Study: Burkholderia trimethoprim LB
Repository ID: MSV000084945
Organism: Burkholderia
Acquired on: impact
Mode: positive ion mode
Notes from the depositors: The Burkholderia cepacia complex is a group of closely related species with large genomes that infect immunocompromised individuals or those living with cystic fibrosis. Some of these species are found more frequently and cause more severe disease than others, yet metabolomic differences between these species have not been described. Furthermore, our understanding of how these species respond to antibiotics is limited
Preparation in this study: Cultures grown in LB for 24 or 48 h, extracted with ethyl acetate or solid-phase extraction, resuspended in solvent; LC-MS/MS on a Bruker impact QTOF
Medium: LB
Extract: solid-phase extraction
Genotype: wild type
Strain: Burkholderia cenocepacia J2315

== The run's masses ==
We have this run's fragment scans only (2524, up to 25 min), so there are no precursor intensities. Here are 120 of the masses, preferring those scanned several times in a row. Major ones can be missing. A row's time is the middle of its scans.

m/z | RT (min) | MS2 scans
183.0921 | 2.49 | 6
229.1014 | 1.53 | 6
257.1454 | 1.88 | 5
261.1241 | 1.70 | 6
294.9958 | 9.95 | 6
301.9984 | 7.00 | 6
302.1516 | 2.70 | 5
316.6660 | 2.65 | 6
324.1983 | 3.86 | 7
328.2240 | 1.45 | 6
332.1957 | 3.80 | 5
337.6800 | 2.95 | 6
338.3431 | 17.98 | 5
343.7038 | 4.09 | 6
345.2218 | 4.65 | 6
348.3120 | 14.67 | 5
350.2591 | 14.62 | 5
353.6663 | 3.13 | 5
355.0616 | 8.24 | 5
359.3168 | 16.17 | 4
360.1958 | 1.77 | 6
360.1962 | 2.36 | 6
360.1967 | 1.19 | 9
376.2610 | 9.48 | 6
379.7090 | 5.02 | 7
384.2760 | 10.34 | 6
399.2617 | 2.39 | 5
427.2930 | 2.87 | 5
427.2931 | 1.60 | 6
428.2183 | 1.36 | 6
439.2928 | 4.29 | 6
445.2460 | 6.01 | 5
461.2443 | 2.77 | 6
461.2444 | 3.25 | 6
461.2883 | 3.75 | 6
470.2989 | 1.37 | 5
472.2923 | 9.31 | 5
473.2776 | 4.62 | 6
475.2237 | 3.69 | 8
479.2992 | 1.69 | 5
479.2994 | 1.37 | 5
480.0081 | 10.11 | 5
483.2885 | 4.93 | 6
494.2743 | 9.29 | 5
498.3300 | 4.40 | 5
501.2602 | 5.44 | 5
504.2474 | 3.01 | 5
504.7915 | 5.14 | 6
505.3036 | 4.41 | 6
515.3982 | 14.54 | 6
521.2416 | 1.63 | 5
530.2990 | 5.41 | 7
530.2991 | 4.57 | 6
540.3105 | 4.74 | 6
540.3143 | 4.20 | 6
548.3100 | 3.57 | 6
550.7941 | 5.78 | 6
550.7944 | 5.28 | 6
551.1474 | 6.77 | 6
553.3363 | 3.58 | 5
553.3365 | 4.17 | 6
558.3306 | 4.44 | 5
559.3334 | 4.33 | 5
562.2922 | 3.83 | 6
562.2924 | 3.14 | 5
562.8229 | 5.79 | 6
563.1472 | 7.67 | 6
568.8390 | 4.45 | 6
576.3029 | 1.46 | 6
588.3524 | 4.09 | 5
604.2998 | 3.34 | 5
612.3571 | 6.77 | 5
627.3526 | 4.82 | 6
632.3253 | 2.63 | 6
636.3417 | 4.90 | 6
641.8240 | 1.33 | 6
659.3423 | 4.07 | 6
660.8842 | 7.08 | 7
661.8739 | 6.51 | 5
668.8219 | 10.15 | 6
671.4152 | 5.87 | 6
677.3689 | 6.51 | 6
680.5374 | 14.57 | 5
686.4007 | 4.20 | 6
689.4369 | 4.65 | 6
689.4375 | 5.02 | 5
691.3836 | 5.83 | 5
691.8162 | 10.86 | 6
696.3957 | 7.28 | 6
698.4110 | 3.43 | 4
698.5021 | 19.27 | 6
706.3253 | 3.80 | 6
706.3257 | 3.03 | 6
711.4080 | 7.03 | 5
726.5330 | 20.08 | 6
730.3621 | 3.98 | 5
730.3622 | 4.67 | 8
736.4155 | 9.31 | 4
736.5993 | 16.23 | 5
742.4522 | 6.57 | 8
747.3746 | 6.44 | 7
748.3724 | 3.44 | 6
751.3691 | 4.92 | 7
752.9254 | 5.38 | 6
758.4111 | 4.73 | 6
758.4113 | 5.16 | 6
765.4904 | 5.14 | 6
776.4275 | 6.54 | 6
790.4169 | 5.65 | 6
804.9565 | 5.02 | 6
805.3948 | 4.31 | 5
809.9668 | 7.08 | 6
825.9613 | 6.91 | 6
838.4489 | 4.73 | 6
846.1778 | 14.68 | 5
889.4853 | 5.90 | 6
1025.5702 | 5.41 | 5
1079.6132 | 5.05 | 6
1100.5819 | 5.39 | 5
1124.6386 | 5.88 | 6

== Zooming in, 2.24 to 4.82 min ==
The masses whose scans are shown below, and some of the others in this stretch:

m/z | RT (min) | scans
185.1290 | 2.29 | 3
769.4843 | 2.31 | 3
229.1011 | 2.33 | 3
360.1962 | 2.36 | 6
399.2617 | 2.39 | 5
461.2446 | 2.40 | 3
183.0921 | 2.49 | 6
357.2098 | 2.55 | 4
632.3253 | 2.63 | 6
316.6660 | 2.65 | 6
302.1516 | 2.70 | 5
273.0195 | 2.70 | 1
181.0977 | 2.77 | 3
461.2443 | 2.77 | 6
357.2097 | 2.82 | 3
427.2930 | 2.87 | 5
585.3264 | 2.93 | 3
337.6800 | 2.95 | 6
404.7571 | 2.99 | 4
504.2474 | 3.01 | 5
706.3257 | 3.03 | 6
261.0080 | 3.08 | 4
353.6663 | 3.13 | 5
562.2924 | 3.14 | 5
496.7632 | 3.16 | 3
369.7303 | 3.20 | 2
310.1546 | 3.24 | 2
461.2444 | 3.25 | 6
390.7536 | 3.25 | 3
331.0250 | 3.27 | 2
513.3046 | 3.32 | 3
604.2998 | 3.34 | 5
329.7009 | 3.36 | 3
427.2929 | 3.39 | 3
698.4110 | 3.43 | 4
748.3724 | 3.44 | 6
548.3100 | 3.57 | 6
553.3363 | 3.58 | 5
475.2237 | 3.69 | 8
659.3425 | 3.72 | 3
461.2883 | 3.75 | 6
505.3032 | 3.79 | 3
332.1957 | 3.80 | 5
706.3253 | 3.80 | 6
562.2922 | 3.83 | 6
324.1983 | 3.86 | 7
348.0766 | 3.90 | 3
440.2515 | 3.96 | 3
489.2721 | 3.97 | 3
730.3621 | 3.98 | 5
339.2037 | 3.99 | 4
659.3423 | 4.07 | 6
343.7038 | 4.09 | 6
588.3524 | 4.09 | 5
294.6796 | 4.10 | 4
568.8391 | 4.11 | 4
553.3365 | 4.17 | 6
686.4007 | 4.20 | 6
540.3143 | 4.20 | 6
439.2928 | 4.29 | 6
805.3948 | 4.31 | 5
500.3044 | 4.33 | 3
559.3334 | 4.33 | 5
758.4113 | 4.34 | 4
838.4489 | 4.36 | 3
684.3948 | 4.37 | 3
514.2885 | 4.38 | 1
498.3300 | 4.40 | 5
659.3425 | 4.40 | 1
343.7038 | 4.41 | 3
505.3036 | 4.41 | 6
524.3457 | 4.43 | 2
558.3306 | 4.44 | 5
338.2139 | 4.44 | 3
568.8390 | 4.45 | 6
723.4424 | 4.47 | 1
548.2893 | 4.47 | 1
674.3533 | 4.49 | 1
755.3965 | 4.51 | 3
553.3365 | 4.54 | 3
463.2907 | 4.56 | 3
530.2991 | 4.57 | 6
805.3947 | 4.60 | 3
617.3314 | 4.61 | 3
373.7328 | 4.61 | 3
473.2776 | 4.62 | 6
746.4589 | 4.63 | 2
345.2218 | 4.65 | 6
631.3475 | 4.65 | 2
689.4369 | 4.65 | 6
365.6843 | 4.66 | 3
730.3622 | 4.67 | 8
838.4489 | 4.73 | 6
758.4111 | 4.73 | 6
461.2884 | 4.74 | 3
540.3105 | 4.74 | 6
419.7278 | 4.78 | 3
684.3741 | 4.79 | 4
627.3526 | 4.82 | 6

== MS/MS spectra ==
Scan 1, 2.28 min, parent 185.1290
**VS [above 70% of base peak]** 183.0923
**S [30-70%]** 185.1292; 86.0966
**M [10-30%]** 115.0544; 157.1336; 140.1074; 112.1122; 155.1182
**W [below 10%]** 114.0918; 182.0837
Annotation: Neutral losses: CO to 157.1336, CH2O to 155.1182, CH3NO to 140.1074. Tentative composition C9H17N2O2+.

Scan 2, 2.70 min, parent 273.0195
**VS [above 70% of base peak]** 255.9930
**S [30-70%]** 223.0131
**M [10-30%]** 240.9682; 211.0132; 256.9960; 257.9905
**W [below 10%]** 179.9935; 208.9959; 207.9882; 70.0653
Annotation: Neutral losses: NH3 to 255.9930. Small ions: 70.0653 C4H8N+.

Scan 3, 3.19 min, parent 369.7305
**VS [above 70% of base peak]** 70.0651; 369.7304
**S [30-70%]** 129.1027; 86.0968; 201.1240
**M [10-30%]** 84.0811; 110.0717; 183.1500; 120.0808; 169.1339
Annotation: Small ions: 129.1027 C6H13N2O+, 110.0717 C5H8N3+, 86.0968 C5H12N+, 84.0811 C5H10N+, 70.0651 C4H8N+. Often a marker: 110.0717 (histidine immonium), 86.0968 (leucine or isoleucine immonium), 84.0811 (lysine or pipecolate immonium); isomers are possible.

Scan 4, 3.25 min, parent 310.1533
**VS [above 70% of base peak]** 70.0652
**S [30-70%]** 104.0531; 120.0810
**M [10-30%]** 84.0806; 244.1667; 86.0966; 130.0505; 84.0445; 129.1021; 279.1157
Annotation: Small ions: 130.0505 C5H8NO3+, 120.0810 C8H10N+, 86.0966 C5H12N+, 84.0806 C5H10N+, 70.0652 C4H8N+. Often a marker: 120.0810 (phenylalanine immonium), 86.0966 (leucine or isoleucine immonium), 84.0806 (lysine or pipecolate immonium); isomers are possible.

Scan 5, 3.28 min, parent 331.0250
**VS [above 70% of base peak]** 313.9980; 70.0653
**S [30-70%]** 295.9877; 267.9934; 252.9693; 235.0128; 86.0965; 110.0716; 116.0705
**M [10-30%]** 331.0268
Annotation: Neutral losses: NH3 to 313.9980, H2O + NH3 to 295.9877. Fragments: 313.9980 C12H12NO3S3+, 295.9877 C12H10NO2S3+, 267.9934 C11H10NOS3+, 70.0653 C4H8N+. Tentative composition C12H15N2O3S3+.

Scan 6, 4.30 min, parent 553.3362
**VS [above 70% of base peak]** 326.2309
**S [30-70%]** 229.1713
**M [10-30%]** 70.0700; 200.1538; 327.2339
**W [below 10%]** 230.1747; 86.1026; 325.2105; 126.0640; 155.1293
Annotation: Composition C26H45N6O7+; not identified further. A better scan would help confirm this.

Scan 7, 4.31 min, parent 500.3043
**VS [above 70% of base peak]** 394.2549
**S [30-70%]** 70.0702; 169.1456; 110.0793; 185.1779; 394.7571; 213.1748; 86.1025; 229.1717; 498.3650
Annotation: Small ions: 169.1456 C8H17N4+.

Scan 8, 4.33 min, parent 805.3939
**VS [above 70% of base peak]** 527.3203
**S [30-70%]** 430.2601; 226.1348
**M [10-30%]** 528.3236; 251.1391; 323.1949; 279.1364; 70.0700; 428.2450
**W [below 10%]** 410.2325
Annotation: Ion C37H57N8O10S+, likely [M+H]+ of C37H56N8O10S; structure open. A better scan would help confirm this.
Candidates for C37H56N8O10S [M+H]+, with the chance of each:
15% CSCCC(N)C(=O)NC(Cc1ccccc1)C(=O)N1CCCC1C(=O)N1CCCC1C(=O)NC(CCC(N)=O)C(=O)NC(CO)C(=O)NC(C(=O)O)C(C)C (in silico)
85% other

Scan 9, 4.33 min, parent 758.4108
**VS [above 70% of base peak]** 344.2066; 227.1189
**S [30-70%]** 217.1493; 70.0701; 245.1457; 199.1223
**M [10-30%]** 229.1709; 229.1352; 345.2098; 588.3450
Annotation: Ion C37H56N7O10+, likely [M+H]+ of C37H55N7O10; structure open. A better scan would help confirm this.

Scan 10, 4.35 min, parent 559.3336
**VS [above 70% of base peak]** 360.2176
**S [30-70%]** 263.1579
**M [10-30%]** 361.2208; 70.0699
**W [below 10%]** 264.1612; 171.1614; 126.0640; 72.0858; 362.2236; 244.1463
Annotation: Tentatively CC(C)C(N)C(=O)NC(C(=O)N1CCCC1C(=O)N1CCCC1C(=O)NC(Cc1ccccc1)C(=O)O)C(C)C or a related isomer (C29H43N5O6, [M+H]+). Class: Polypeptides. The selected precursor is its M+1 isotope peak.

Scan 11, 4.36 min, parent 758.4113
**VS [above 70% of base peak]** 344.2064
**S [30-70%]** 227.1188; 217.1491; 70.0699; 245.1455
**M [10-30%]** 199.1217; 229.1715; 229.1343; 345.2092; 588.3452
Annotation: Ion C37H56N7O10+, likely [M+H]+ of C37H55N7O10; structure open. A better scan would help confirm this.

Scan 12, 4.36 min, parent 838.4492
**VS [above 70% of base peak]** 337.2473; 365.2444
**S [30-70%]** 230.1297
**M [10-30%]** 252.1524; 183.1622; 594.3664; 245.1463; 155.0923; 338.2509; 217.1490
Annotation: Ion C41H60N9O10+, likely [M+H]+ of C41H59N9O10; structure open. A better scan would help confirm this.
Candidates for C41H59N9O10 [M+H]+, with the chance of each:
35% CCC(C)C(NC(=O)C1CCCN1C(=O)CNC(=O)C1CCCN1C(=O)C(Cc1ccccc1)NC(=O)C1CCCN1)C(=O)N1CCCC1C(=O)NC(CC(N)=O)C(=O)O
3% CC(C)CC(NC(=O)C1CCCN1C(=O)CNC(=O)C1CCCN1C(=O)C(Cc1ccccc1)NC(=O)C1CCCN1)C(=O)N1CCCC1C(=O)NC(CC(N)=O)C(=O)O (in silico)
62% other

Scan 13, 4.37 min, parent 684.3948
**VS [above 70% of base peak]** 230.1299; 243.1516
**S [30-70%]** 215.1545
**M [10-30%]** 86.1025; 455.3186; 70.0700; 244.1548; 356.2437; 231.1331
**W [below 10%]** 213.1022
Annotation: Ion C31H54N7O10+, likely [M+H]+ of C31H53N7O10; structure open. Class: Carboxylic acids and derivatives. A better scan would help confirm this.

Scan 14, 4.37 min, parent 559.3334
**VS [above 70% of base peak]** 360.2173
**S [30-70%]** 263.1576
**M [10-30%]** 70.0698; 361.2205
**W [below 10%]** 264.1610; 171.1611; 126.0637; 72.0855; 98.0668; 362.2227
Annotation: Likely CC(C)C(N)C(=O)NC(C(=O)N1CCCC1C(=O)N1CCCC1C(=O)NC(Cc1ccccc1)C(=O)O)C(C)C or a close isomer (C29H43N5O6, [M+H]+). Class: Polypeptides. The selected precursor is its M+1 isotope peak.

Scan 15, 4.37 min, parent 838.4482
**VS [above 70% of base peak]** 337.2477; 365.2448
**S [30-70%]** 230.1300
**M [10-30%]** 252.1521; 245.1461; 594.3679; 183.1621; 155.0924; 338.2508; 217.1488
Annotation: Ion C41H60N9O10+, likely [M+H]+ of C41H59N9O10; structure open. A better scan would help confirm this.
Candidates for C41H59N9O10 [M+H]+, with the chance of each:
35% CCC(C)C(NC(=O)C1CCCN1C(=O)CNC(=O)C1CCCN1C(=O)C(Cc1ccccc1)NC(=O)C1CCCN1)C(=O)N1CCCC1C(=O)NC(CC(N)=O)C(=O)O
3% CC(C)CC(NC(=O)C1CCCN1C(=O)CNC(=O)C1CCCN1C(=O)C(Cc1ccccc1)NC(=O)C1CCCN1)C(=O)N1CCCC1C(=O)NC(CC(N)=O)C(=O)O (in silico)
62% other

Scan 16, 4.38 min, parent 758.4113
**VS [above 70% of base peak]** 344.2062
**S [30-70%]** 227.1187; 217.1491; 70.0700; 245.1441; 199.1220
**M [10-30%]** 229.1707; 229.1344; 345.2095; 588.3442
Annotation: Ion C37H56N7O10+, likely [M+H]+ of C37H55N7O10; structure open. Class: Carboxylic acids and derivatives. A better scan would help confirm this.
Candidates for C37H55N7O10 [M+H]+, with the chance of each:
18% CC(NC(=O)C(N)C(C)C)C(=O)N1CCCC1C(=O)NC(Cc1ccccc1)C(=O)N1CCCC1C(=O)NC(CCC(=O)O)C(=O)NC(C(=O)O)C(C)C (in silico)
82% other

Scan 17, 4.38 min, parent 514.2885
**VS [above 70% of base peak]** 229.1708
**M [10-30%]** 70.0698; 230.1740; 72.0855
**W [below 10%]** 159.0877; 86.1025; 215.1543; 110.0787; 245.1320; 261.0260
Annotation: Ion C23H40N5O8+, likely [M+H]+ of C23H39N5O8; structure open. A better scan would help confirm this.

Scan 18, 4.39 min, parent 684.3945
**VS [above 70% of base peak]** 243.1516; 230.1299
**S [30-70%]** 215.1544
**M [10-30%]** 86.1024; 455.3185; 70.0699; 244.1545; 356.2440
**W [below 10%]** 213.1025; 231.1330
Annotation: Ion C31H54N7O10+, likely [M+H]+ of C31H53N7O10; structure open. Class: Carboxylic acids and derivatives. A better scan would help confirm this.

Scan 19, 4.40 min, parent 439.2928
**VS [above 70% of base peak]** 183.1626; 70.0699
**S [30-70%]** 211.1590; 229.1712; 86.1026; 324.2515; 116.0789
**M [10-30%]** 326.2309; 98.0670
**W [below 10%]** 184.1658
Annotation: Composition C22H39N4O5+; not identified further. A better scan would help confirm this.

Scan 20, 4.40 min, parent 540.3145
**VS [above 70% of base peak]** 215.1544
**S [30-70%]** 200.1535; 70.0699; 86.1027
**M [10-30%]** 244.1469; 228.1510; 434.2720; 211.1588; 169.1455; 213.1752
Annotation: Small ions: 169.1455 C8H17N4+.

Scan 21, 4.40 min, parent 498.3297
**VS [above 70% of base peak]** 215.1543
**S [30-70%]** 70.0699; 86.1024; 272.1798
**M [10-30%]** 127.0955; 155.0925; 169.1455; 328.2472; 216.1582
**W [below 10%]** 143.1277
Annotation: Composition C24H44N5O6+; not identified further. A better scan would help confirm this.

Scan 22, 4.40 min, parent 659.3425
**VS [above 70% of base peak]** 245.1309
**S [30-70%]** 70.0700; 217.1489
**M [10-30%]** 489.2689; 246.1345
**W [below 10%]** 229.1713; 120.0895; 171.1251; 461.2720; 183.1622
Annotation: Tentative composition C32H47N6O9+. A better scan would help confirm this.

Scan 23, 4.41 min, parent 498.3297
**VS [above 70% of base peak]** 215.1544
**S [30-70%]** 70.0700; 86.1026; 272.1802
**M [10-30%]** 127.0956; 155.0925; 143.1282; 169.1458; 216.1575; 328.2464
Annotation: Composition C24H44N5O6+; not identified further. A better scan would help confirm this.

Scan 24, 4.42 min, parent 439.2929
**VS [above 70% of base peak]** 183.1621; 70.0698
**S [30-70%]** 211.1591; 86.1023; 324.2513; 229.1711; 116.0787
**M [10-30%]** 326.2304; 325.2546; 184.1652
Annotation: Composition C22H39N4O5+; not identified further. A better scan would help confirm this.

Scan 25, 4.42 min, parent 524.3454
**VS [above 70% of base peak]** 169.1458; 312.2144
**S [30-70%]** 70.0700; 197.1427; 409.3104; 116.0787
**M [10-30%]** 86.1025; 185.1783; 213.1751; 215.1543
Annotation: Composition C26H46N5O6+; not identified further. A better scan would help confirm this.

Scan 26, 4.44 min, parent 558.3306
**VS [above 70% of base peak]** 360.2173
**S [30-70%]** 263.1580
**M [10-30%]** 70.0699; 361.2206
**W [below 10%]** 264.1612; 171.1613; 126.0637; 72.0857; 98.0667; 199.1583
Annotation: Composition C29H44N5O6+; not identified further. A better scan would help confirm this.

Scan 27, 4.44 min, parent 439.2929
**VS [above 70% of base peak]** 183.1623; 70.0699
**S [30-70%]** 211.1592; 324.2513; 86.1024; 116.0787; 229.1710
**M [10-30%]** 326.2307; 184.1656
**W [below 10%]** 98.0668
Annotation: Composition C22H39N4O5+; not identified further. A better scan would help confirm this.

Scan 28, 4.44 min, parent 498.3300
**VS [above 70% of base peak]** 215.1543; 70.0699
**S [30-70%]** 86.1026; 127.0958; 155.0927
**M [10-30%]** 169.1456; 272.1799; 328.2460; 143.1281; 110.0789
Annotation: Composition C24H44N5O6+; not identified further. A better scan would help confirm this.

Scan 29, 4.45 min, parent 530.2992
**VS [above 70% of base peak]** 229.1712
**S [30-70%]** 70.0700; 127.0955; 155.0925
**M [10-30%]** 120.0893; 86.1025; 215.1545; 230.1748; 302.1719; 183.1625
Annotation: Ion C27H40N5O6+, likely [M+H]+ of C27H39N5O6; structure open. Class: Polypeptides. A better scan would help confirm this.
Candidates for C27H39N5O6 [M+H]+, with the chance of each:
44% CCC(C)C(NC(=O)C1CCCN1C(=O)C(Cc1ccccc1)NC(=O)C1CCCN1C(=O)CN)C(=O)O
19% CC(C)CC(NC(=O)C1CCCN1C(=O)C(Cc1ccccc1)NC(=O)C1CCCN1C(=O)CN)C(=O)O
37% other

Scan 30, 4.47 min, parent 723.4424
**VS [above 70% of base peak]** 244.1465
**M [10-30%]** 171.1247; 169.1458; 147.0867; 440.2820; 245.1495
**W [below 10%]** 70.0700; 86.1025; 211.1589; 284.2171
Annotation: Ion C34H59N8O9+, likely [M+H]+ of C34H58N8O9; structure open. A better scan would help confirm this.

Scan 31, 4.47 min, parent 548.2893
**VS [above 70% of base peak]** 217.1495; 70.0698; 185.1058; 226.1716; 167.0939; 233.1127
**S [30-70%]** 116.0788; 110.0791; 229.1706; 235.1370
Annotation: Unknown.

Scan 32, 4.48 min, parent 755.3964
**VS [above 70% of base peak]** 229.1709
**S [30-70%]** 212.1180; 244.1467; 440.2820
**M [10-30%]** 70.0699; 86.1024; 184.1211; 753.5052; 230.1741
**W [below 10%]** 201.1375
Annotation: Ion C33H55N8O12+, likely [M+H]+ of C33H54N8O12; structure open. A better scan would help confirm this.

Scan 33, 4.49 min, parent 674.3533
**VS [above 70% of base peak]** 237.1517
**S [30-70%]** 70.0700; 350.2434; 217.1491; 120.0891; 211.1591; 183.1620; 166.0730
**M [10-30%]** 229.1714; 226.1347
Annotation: Likely CC(C)C(NC(=O)C(CO)NC(=O)C(CCC(N)=O)NC(=O)C1CCCN1C(=O)C1CCCN1C(=O)C(N)Cc1ccccc1)C(=O)O or a close isomer (C32H47N7O9, [M+H]+). Class: Polypeptides. A better scan would help confirm this.

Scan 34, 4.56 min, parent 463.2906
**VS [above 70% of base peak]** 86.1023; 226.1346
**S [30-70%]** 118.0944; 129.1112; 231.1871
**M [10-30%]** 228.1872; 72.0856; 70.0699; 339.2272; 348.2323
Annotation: Composition C22H40N4NaO5+; not identified further. Another ion of the same compound would help confirm this.

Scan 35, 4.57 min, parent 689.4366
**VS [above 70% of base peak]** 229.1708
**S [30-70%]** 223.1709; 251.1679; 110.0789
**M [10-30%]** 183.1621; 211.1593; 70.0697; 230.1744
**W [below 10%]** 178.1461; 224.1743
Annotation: Tentatively CC(C)CC(NC(=O)C1CCCN1C(=O)C(CC(C)C)NC(=O)C1CCCN1C(=O)C(CC(C)C)NC(=O)C(N)Cc1cnc[nH]1)C(=O)O or a related isomer (C34H56N8O7, [M+H]+). A better scan would help confirm this.
Candidates for C34H56N8O7 [M+H]+, with the chance of each:
28% CC(C)CC(NC(=O)C1CCCN1C(=O)C(CC(C)C)NC(=O)C1CCCN1C(=O)C(CC(C)C)NC(=O)C(N)Cc1cnc[nH]1)C(=O)O
3% CC(C)CC(N)C(=O)NC(Cc1cnc[nH]1)C(=O)NC(CC(C)C)C(=O)N1CCCC1C(=O)NC(CC(C)C)C(=O)N1CCCC1C(=O)O
69% other

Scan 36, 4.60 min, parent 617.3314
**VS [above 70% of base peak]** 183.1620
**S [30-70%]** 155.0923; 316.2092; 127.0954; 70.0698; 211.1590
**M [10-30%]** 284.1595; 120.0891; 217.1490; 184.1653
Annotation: Ion C30H45N6O8+, likely [M+H]+ of C30H44N6O8; structure open. Class: Polypeptides. A better scan would help confirm this.
Candidates for C30H44N6O8 [M+H]+, with the chance of each:
7% CC(C)CC(NC(=O)C1CCCN1C(=O)C(Cc1ccccc1)NC(=O)C1CCCN1C(=O)CN)C(=O)NC(CO)C(=O)O (in silico)
7% CCC(C)C(NC(=O)C1CCCN1C(=O)C(Cc1ccccc1)NC(=O)C1CCCN1C(=O)CN)C(=O)NC(CO)C(=O)O (in silico)
86% other

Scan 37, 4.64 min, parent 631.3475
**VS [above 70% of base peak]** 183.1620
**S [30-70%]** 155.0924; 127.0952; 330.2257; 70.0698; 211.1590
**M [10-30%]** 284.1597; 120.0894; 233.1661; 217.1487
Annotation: Ion C31H47N6O8+, likely [M+H]+ of C31H46N6O8; structure open. Class: Polypeptides. A better scan would help confirm this.

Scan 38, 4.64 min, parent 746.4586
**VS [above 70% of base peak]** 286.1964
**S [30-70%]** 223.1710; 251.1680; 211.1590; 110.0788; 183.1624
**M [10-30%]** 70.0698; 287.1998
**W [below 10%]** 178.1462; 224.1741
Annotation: Ion C36H60N9O8+, likely [M+H]+ of C36H59N9O8; structure open. A better scan would help confirm this.

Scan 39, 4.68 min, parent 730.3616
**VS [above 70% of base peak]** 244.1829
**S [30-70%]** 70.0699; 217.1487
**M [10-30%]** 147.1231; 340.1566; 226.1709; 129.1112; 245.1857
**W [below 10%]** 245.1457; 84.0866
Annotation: Ion C35H52N7O8S+, likely [M+H]+ of C35H51N7O8S; structure open. Class: Carboxylic acids and derivatives. A better scan would help confirm this.

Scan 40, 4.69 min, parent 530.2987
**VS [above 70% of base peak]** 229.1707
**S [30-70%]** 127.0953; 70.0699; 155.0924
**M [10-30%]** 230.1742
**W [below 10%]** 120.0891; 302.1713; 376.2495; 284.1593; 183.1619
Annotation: Tentatively CCC(C)C(NC(=O)C1CCCN1C(=O)C(Cc1ccccc1)NC(=O)C1CCCN1C(=O)CN)C(=O)O or a related isomer (C27H39N5O6, [M+H]+). A better scan would help confirm this.
Candidates for C27H39N5O6 [M+H]+, with the chance of each:
19% CCC(C)C(NC(=O)C1CCCN1C(=O)C(Cc1ccccc1)NC(=O)C1CCCN1C(=O)CN)C(=O)O
8% CC(C)CC(NC(=O)C1CCCN1C(=O)C(Cc1ccccc1)NC(=O)C1CCCN1C(=O)CN)C(=O)O
73% other

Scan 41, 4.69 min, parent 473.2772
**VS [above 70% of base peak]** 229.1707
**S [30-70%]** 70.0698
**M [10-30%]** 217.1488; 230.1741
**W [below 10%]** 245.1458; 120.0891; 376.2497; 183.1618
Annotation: Composition C25H37N4O5+; not identified further. Class: Polypeptides. A better scan would help confirm this.

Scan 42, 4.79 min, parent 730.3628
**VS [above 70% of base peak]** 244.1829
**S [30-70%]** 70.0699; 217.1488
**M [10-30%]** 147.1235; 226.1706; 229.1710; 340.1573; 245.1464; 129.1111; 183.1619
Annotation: Ion C35H52N7O8S+, likely [M+H]+ of C35H51N7O8S; structure open. A better scan would help confirm this.

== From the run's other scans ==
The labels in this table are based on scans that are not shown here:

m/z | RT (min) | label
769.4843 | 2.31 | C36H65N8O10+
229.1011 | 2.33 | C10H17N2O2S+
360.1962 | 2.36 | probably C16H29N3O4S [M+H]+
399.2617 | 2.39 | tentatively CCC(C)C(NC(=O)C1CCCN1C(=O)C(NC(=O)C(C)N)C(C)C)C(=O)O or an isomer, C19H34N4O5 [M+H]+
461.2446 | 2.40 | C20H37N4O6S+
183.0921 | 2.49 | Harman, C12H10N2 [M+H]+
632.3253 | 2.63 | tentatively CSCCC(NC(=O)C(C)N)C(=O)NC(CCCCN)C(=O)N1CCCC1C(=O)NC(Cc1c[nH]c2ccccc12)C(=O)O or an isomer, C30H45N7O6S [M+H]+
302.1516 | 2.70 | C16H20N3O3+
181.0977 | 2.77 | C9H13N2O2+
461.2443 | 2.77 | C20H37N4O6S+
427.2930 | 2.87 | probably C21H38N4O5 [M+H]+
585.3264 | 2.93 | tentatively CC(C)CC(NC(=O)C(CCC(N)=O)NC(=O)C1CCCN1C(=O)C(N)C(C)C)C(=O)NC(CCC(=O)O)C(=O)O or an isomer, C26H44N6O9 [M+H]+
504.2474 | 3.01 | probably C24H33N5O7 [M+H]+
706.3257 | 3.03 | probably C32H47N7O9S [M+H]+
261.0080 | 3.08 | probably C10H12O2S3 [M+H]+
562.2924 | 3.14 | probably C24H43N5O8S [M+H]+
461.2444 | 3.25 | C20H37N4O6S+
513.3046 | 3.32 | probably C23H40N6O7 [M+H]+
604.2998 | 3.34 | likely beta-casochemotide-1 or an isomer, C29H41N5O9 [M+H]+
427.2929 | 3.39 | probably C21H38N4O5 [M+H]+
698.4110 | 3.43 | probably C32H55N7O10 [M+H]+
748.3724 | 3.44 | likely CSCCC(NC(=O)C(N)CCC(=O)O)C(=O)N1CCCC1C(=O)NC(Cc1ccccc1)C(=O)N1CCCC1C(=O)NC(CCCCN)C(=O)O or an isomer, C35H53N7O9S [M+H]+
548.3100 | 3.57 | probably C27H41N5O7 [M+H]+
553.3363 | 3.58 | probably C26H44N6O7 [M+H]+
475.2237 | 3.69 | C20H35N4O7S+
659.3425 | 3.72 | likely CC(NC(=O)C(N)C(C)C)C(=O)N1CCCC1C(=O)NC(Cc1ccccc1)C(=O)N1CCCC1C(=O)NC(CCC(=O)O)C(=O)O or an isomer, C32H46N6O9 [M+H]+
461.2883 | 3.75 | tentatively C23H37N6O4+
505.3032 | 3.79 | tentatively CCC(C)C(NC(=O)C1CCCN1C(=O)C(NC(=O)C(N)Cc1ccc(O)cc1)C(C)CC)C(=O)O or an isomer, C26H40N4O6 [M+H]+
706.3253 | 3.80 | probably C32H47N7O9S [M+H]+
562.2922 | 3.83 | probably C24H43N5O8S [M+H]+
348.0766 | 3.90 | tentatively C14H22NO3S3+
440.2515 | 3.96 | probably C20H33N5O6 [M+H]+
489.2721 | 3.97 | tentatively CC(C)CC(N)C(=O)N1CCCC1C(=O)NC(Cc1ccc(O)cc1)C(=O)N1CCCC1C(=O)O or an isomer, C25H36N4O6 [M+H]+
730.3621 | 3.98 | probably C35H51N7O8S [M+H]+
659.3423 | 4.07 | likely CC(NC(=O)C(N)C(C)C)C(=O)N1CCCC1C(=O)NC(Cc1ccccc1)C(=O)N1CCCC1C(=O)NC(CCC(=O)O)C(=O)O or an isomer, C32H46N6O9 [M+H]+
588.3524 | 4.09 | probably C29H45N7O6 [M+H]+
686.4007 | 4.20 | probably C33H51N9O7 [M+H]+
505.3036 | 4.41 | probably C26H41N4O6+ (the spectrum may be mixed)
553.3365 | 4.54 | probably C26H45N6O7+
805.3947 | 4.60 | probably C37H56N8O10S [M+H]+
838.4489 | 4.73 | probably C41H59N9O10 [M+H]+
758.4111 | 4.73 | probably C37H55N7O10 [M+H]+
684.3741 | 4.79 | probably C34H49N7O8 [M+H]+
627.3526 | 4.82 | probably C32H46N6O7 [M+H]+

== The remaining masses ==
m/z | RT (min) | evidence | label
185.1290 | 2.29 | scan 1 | tentatively C9H17N2O2+
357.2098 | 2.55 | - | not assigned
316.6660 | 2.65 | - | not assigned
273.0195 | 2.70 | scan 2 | not assigned
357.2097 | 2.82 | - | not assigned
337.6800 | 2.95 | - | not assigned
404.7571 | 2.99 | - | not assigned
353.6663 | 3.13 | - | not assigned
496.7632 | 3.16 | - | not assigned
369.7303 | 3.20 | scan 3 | not assigned
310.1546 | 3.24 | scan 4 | not assigned
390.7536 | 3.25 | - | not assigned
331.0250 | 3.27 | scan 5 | tentatively C12H15N2O3S3+
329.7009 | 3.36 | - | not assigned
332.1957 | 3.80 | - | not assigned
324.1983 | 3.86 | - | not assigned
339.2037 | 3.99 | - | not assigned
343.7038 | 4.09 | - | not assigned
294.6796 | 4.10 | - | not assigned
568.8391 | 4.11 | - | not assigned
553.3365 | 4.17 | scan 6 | probably C26H45N6O7+
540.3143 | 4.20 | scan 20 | not assigned
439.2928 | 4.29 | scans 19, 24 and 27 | probably C22H39N4O5+
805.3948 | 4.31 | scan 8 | probably C37H56N8O10S [M+H]+
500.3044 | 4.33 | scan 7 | not assigned
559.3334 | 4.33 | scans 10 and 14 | perhaps an isotope peak of C29H44N5O6+
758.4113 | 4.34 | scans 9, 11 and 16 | probably C37H55N7O10 [M+H]+
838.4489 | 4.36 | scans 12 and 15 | probably C41H59N9O10 [M+H]+
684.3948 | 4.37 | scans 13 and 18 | probably C31H53N7O10 [M+H]+
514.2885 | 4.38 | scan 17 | probably C23H39N5O8 [M+H]+
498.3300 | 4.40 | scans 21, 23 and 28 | probably C24H44N5O6+
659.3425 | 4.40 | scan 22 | tentatively C32H47N6O9+
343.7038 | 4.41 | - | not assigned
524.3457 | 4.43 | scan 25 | probably C26H46N5O6+
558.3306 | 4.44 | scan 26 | probably C29H44N5O6+
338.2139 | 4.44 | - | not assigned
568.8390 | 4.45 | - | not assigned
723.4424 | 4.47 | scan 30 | probably C34H58N8O9 [M+H]+
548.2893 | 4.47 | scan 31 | not assigned
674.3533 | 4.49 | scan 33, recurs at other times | likely CC(C)C(NC(=O)C(CO)NC(=O)C(CCC(N)=O)NC(=O)C1CCCN1C(=O)C1CCCN1C(=O)C(N)Cc1ccccc1)C(=O)O or an isomer, C32H47N7O9 [M+H]+ (perhaps background, or a peak's tail)
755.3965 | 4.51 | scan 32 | probably C33H54N8O12 [M+H]+
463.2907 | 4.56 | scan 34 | probably C22H40N4NaO5+
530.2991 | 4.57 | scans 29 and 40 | tentatively CCC(C)C(NC(=O)C1CCCN1C(=O)C(Cc1ccccc1)NC(=O)C1CCCN1C(=O)CN)C(=O)O or an isomer, C27H39N5O6 [M+H]+
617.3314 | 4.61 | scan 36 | probably C30H44N6O8 [M+H]+
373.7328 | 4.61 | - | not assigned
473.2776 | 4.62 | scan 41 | probably C25H37N4O5+
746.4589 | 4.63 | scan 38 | probably C36H59N9O8 [M+H]+
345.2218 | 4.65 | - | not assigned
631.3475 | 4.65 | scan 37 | probably C31H46N6O8 [M+H]+
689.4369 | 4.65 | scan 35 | tentatively CC(C)CC(NC(=O)C1CCCN1C(=O)C(CC(C)C)NC(=O)C1CCCN1C(=O)C(CC(C)C)NC(=O)C(N)Cc1cnc[nH]1)C(=O)O or an isomer, C34H56N8O7 [M+H]+
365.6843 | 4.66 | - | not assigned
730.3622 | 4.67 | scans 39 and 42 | probably C35H51N7O8S [M+H]+
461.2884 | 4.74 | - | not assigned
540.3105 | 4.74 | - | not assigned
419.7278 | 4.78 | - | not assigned